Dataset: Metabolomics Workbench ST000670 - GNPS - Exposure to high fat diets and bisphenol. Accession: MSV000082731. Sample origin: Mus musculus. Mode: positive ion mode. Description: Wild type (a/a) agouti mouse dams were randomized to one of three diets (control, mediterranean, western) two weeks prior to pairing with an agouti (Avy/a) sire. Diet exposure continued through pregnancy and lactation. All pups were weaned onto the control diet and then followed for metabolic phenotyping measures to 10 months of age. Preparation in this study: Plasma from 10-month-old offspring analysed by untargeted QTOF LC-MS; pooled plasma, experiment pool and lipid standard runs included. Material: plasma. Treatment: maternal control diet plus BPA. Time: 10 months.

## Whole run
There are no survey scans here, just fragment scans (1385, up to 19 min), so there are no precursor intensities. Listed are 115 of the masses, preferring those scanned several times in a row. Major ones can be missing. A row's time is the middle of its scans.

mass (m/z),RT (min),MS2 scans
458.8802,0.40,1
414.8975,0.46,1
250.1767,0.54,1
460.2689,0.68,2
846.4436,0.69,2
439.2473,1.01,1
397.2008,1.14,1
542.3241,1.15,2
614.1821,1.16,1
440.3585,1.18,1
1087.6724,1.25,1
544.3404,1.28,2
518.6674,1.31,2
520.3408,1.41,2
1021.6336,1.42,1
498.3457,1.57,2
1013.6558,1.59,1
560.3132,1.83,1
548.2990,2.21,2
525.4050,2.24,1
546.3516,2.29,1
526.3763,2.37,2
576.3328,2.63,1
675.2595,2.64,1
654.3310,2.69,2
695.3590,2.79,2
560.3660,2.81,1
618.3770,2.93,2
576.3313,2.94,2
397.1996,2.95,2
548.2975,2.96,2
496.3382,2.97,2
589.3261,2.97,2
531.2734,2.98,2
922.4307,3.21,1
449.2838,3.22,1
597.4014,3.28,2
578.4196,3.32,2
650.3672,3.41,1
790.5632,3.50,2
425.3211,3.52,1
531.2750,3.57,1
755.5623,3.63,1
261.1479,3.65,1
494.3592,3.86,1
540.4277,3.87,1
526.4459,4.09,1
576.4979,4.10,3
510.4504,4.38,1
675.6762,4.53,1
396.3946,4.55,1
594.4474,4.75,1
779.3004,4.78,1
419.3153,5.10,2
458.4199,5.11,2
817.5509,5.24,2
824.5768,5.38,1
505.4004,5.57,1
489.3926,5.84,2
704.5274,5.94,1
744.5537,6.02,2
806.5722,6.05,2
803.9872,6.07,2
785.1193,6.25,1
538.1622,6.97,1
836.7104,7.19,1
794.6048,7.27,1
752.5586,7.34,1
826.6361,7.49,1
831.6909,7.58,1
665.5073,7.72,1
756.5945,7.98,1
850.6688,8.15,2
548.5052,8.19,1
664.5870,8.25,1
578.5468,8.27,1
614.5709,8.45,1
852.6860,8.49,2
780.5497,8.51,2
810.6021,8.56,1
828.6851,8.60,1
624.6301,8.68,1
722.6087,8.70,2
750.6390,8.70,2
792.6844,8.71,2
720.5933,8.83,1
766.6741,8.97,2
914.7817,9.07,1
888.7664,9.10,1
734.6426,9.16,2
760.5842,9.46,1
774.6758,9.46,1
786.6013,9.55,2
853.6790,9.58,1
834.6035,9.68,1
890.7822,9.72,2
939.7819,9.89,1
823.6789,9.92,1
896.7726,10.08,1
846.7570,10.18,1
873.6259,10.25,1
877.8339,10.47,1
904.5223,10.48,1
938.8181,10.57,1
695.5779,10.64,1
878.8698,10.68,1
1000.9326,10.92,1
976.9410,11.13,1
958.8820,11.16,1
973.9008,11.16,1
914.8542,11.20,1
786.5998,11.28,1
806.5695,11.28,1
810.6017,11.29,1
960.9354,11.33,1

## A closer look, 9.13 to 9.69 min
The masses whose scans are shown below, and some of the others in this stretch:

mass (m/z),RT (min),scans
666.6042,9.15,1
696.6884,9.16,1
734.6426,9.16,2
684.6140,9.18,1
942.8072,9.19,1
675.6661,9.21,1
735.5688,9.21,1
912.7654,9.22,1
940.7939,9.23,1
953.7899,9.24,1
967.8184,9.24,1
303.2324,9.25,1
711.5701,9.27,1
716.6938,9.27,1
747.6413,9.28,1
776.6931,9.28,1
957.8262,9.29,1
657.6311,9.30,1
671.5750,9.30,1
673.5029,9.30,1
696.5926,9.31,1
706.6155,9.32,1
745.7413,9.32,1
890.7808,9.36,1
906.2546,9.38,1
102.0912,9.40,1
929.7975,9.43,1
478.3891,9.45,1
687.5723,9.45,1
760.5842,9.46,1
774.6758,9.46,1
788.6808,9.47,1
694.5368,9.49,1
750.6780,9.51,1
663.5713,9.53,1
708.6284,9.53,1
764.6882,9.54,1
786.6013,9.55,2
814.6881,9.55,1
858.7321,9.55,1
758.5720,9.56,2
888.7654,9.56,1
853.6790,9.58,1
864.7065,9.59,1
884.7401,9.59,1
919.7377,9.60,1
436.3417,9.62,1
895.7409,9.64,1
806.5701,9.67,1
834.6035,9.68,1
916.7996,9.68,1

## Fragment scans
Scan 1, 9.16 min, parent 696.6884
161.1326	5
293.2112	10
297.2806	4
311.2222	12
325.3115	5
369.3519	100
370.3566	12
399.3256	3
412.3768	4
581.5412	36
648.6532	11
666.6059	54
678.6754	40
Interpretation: Likely formula C44H89NO4 ([M+H]+, ion C44H90NO4+).
Annotated peaks: 678.6754 C44H88NO3+ (loss of H2O); 369.3519 C27H45+; 325.3115 C21H41O2+; 297.2806 C19H37O2+; 161.1326 C12H17+

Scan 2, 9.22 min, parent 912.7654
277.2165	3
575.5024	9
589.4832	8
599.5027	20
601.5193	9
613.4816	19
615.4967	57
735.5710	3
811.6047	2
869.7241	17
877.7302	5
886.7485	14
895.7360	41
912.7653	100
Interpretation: Ion formula C57H102NO7+; adduct and structure open. Class: Glycerolipids.
Annotated peaks: 912.7653 C57H102NO7+ precursor; 895.7360 C57H99O7+ (loss of NH3); 886.7485 C55H100NO7+ (loss of C2H2); 877.7302 C57H97O6+ (loss of H2O + NH3); 869.7241 C55H97O7+ (loss of C2H5N); 615.4967 C39H67O5+; 613.4816 C39H65O5+; 601.5193 C39H69O4+; 599.5027 C39H67O4+; 589.4832 C37H65O5+; 575.5024 C37H67O4+; 277.2165 C18H29O2+

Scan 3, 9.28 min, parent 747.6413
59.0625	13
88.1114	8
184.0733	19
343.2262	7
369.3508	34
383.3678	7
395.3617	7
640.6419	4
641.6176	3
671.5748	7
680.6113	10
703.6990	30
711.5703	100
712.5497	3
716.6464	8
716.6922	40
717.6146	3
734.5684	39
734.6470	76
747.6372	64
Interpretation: Ion formula C49H83N2O3+; adduct and structure open. This ion alone may not settle the call. Some main peaks are unassigned, so the spectrum may be mixed.

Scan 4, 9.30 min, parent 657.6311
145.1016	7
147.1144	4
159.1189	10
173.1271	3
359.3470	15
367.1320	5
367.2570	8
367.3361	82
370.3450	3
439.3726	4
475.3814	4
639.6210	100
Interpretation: Precursor loses H2O to 639.6210. Formula candidates: C43H81N2O2+, score 0.94. If C43H81N2O2+: fragment formulas: 639.6210 C43H79N2O+, 145.1016 C11H13+. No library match.

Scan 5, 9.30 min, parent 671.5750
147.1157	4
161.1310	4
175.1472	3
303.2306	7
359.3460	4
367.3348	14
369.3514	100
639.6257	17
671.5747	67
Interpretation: Probably CE 20:5, C47H74O2, as [M+H]+.
Annotated peaks: 671.5747 C47H75O2+ precursor; 369.3514 C27H45+; 367.3348 C27H43+; 303.2306 C20H31O2+; 147.1157 C11H15+

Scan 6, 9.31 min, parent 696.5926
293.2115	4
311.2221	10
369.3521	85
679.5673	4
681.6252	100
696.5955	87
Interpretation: Best ion formula, uncertain: C45H78NO4+. A better scan would help confirm this.

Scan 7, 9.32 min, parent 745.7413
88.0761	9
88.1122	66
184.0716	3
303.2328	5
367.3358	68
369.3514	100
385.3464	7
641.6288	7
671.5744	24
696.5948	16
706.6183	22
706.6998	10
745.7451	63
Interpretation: Low-mass fragments fit 88.1122 C5H14N+, 88.0761 C4H10NO+. No formula scored well. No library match.

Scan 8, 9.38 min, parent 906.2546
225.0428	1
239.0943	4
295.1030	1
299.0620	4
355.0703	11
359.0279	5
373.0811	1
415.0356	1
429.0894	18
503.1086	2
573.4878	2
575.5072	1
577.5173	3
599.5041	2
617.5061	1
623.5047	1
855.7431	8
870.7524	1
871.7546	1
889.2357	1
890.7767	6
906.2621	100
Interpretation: Likely siloxane background ion. A better scan would help confirm this.

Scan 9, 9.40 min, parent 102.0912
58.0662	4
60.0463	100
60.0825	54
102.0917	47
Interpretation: Best ion formula, uncertain: C5H12NO+.

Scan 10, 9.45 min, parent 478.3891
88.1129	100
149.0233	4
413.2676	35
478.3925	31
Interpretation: Best ion formula, uncertain: C29H52NO4+. This spectrum alone may not be enough to confirm it.
Annotated peaks: 478.3925 C29H52NO4+ precursor; 149.0233 C8H5O3+; 88.1129 C5H14N+

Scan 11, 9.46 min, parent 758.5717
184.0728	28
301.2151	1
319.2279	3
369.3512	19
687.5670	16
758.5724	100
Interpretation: Level 3: PC 34:2 | C42H80NO8P | [M+H]+. Only the total of carbons and double bonds is known.
Annotated peaks: 758.5724 C42H81NO8P+ precursor; 687.5670 C40H80O6P+ (loss of C2HNO2); 369.3512 C27H45+; 319.2279 C20H31O3+; 184.0728 C5H15NO4P+

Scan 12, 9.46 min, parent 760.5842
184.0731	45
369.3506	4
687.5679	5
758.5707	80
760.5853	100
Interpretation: [M+H]+ of PC 34:1, C42H82NO8P (rule-based lipid annotation). Sum composition; the individual chains are not resolved.
Annotated peaks: 760.5853 C42H83NO8P+ precursor; 687.5679 C40H80O6P+ (loss of C2H3NO2); 369.3506 C27H45+; 184.0731 C5H15NO4P+

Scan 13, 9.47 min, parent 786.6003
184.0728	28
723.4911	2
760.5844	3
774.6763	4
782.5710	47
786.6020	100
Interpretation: PC 36:2, C44H84NO8P, [M+H]+; phosphatidylcholine by its class-specific fragments. Sum composition; the individual chains are not resolved.
Annotated peaks: 786.6020 C44H85NO8P+ precursor; 760.5844 C42H83NO8P+ (loss of C2H2); 184.0728 C5H15NO4P+

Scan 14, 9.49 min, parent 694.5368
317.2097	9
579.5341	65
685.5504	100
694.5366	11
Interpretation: Best ion formula, uncertain: C37H77NO8P+. Some main peaks are unassigned, so the spectrum may be mixed.

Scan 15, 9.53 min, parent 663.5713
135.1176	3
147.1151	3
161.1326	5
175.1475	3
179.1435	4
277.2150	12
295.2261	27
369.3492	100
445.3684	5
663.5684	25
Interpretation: Likely formula C45H74O3 ([M+H]+, ion C45H75O3+).
Chance of each structure for C45H74O3 [M+H]+: CCCCCc1oc(CCCCCCC(=O)OC2CCC3(C)C(=CCC4C3CCC3(C)C(C(C)CCCC(C)C)CCC43)C2)c(C)c1C: 0.14; other: 0.86
Annotated peaks: 663.5684 C45H75O3+ precursor; 445.3684 C29H49O3+; 369.3492 C27H45+; 295.2261 C18H31O3+; 277.2150 C18H29O2+; 161.1326 C12H17+

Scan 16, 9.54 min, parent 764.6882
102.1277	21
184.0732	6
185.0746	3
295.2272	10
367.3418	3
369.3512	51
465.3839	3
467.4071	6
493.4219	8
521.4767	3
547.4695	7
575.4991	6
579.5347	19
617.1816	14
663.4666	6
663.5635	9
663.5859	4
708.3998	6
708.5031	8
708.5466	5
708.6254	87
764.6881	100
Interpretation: Precursor loses C4H8 to 708.6254. Low-mass fragments fit 102.1277 C6H16N+. No formula scored well. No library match.

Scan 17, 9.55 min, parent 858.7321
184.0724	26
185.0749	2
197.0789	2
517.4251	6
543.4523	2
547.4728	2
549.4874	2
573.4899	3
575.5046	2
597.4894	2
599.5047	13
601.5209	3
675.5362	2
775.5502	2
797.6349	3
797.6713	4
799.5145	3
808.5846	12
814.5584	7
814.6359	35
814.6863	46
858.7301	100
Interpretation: ether phosphatidylcholine; PC O-42:1; C50H100NO7P; [M+H]+. Sum composition; the individual chains are not resolved.
Annotated peaks: 858.7301 C50H101NO7P+ precursor; 675.5362 C38H76O7P+; 549.4874 C35H65O4+; 184.0724 C5H15NO4P+

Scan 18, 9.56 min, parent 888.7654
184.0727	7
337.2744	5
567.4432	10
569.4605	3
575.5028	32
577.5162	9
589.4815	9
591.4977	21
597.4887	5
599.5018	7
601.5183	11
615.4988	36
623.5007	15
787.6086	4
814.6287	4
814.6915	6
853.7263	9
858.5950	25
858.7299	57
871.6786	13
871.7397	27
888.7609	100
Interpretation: Likely formula C55H98O7 ([M+NH4]+, ion C55H102NO7+).
Annotated peaks: 888.7609 C55H102NO7+ precursor; 871.7397 C55H99O7+ (loss of NH3); 858.7299 C54H98O7+•; 853.7263 C55H97O6+ (loss of H2O + NH3); 814.6915 C51H92NO6+ (loss of C4H10O); 615.4988 C39H67O5+; 601.5183 C39H69O4+; 599.5018 C39H67O4+; 591.4977 C37H67O5+; 589.4815 C37H65O5+; 577.5162 C37H69O4+; 575.5028 C37H67O4+; 337.2744 C21H37O3+

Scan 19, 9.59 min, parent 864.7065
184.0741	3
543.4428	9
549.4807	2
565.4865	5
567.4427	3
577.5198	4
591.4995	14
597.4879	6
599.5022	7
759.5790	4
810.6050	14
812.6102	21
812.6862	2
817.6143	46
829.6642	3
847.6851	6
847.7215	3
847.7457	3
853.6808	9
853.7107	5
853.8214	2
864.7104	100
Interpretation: Best ion formula, uncertain: C55H94NO6+.

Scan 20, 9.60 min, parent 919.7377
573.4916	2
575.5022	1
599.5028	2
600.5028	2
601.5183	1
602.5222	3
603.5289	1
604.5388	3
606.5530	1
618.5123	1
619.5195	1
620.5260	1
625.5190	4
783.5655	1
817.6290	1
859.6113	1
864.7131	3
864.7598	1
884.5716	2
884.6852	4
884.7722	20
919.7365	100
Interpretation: Best ion formula, uncertain: C57H100NaO7+. This ion alone may not settle the call.

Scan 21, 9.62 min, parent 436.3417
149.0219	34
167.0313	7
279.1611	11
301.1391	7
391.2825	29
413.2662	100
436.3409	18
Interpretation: Ion formula C26H46NO4+; adduct and structure open. A better scan would help confirm this. Some main peaks are unassigned, so the spectrum may be mixed.

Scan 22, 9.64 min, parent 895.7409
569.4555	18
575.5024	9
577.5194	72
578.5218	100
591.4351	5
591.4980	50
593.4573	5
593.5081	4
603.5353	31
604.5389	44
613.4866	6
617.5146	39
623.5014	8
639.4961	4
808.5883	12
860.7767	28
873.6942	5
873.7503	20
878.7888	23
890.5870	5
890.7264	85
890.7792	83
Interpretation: Best ion formula, uncertain: C55H100NaO7+.
Annotated peaks: 639.4961 C39H68NaO5+; 623.5014 C39H68NaO4+; 613.4866 C39H65O5+; 593.5081 C35H70NaO5+; 593.4573 C37H62NaO4+

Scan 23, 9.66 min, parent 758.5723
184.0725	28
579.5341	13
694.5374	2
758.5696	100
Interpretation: Fragments are those of a phosphatidylcholine. Mass fits PC 34:2, C42H80NO8P, as [M+H]+. Sum composition; the individual chains are not resolved.
Annotated peaks: 758.5696 C42H81NO8P+ precursor; 694.5374 C37H77NO8P+ (loss of C5H4); 579.5341 C37H71O4+; 184.0725 C5H15NO4P+

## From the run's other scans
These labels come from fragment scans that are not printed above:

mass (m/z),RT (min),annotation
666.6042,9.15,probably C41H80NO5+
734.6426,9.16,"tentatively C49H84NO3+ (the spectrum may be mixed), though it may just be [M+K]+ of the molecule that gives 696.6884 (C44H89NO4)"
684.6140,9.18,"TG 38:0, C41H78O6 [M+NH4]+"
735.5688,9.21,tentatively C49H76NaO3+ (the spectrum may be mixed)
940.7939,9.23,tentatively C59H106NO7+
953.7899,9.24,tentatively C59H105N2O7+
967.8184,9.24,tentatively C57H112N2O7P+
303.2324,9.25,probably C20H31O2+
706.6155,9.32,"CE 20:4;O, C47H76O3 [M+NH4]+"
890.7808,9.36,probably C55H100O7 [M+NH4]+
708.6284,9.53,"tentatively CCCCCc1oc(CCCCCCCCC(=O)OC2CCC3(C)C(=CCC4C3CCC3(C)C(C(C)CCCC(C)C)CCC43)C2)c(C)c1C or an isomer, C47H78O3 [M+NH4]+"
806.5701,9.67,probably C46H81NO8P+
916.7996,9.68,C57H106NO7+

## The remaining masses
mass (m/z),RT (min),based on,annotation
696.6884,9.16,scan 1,probably C44H89NO4 [M+H]+
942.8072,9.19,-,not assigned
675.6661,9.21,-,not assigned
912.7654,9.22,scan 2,C57H102NO7+
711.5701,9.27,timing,probably [M+Na]+ of the molecule that gives 706.6155 (CE 20:4;O)
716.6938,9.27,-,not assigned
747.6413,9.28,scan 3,probably C49H83N2O3+ (the spectrum may be mixed)
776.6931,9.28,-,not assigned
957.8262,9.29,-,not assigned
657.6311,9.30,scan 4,not assigned
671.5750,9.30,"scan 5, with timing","likely CE 20:5, C47H74O2 [M+H]+, though it may just be [M+H-H2O]+ of the molecule that gives 706.6155 (CE 20:4;O)"
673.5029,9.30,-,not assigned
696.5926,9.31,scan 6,tentatively C45H78NO4+
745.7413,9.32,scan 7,not assigned
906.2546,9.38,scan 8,probably a siloxane background ion
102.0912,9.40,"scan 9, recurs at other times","tentatively C5H12NO+ (perhaps background, or a peak's tail)"
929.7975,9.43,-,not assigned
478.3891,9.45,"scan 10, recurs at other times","tentatively C29H52NO4+ (perhaps background, or a peak's tail)"
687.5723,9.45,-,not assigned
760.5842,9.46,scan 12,"PC 34:1, C42H82NO8P [M+H]+"
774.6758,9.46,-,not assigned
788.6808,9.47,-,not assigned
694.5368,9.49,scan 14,tentatively C37H77NO8P+ (the spectrum may be mixed)
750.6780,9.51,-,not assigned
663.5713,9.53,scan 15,probably C45H74O3 [M+H]+
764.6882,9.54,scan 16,not assigned
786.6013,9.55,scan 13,"PC 36:2, C44H84NO8P [M+H]+"
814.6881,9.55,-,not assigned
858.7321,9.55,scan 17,"PC O-42:1, C50H100NO7P [M+H]+"
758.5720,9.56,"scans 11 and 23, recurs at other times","PC 34:2, C42H80NO8P [M+H]+ (perhaps background, or a peak's tail)"
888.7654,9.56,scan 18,probably C55H98O7 [M+NH4]+
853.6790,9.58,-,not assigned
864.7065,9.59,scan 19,tentatively C55H94NO6+
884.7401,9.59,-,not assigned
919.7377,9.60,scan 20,tentatively C57H100NaO7+
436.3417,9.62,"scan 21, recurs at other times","probably C26H46NO4+ (the spectrum may be mixed) (perhaps background, or a peak's tail)"
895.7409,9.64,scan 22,tentatively C55H100NaO7+
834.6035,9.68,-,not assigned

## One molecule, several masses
- At 9.32 min, 2 masses probably come from one molecule, CE 20:4;O (C47H76O3): 706.6155 [M+NH4]+ and 711.5701 [M+Na]+.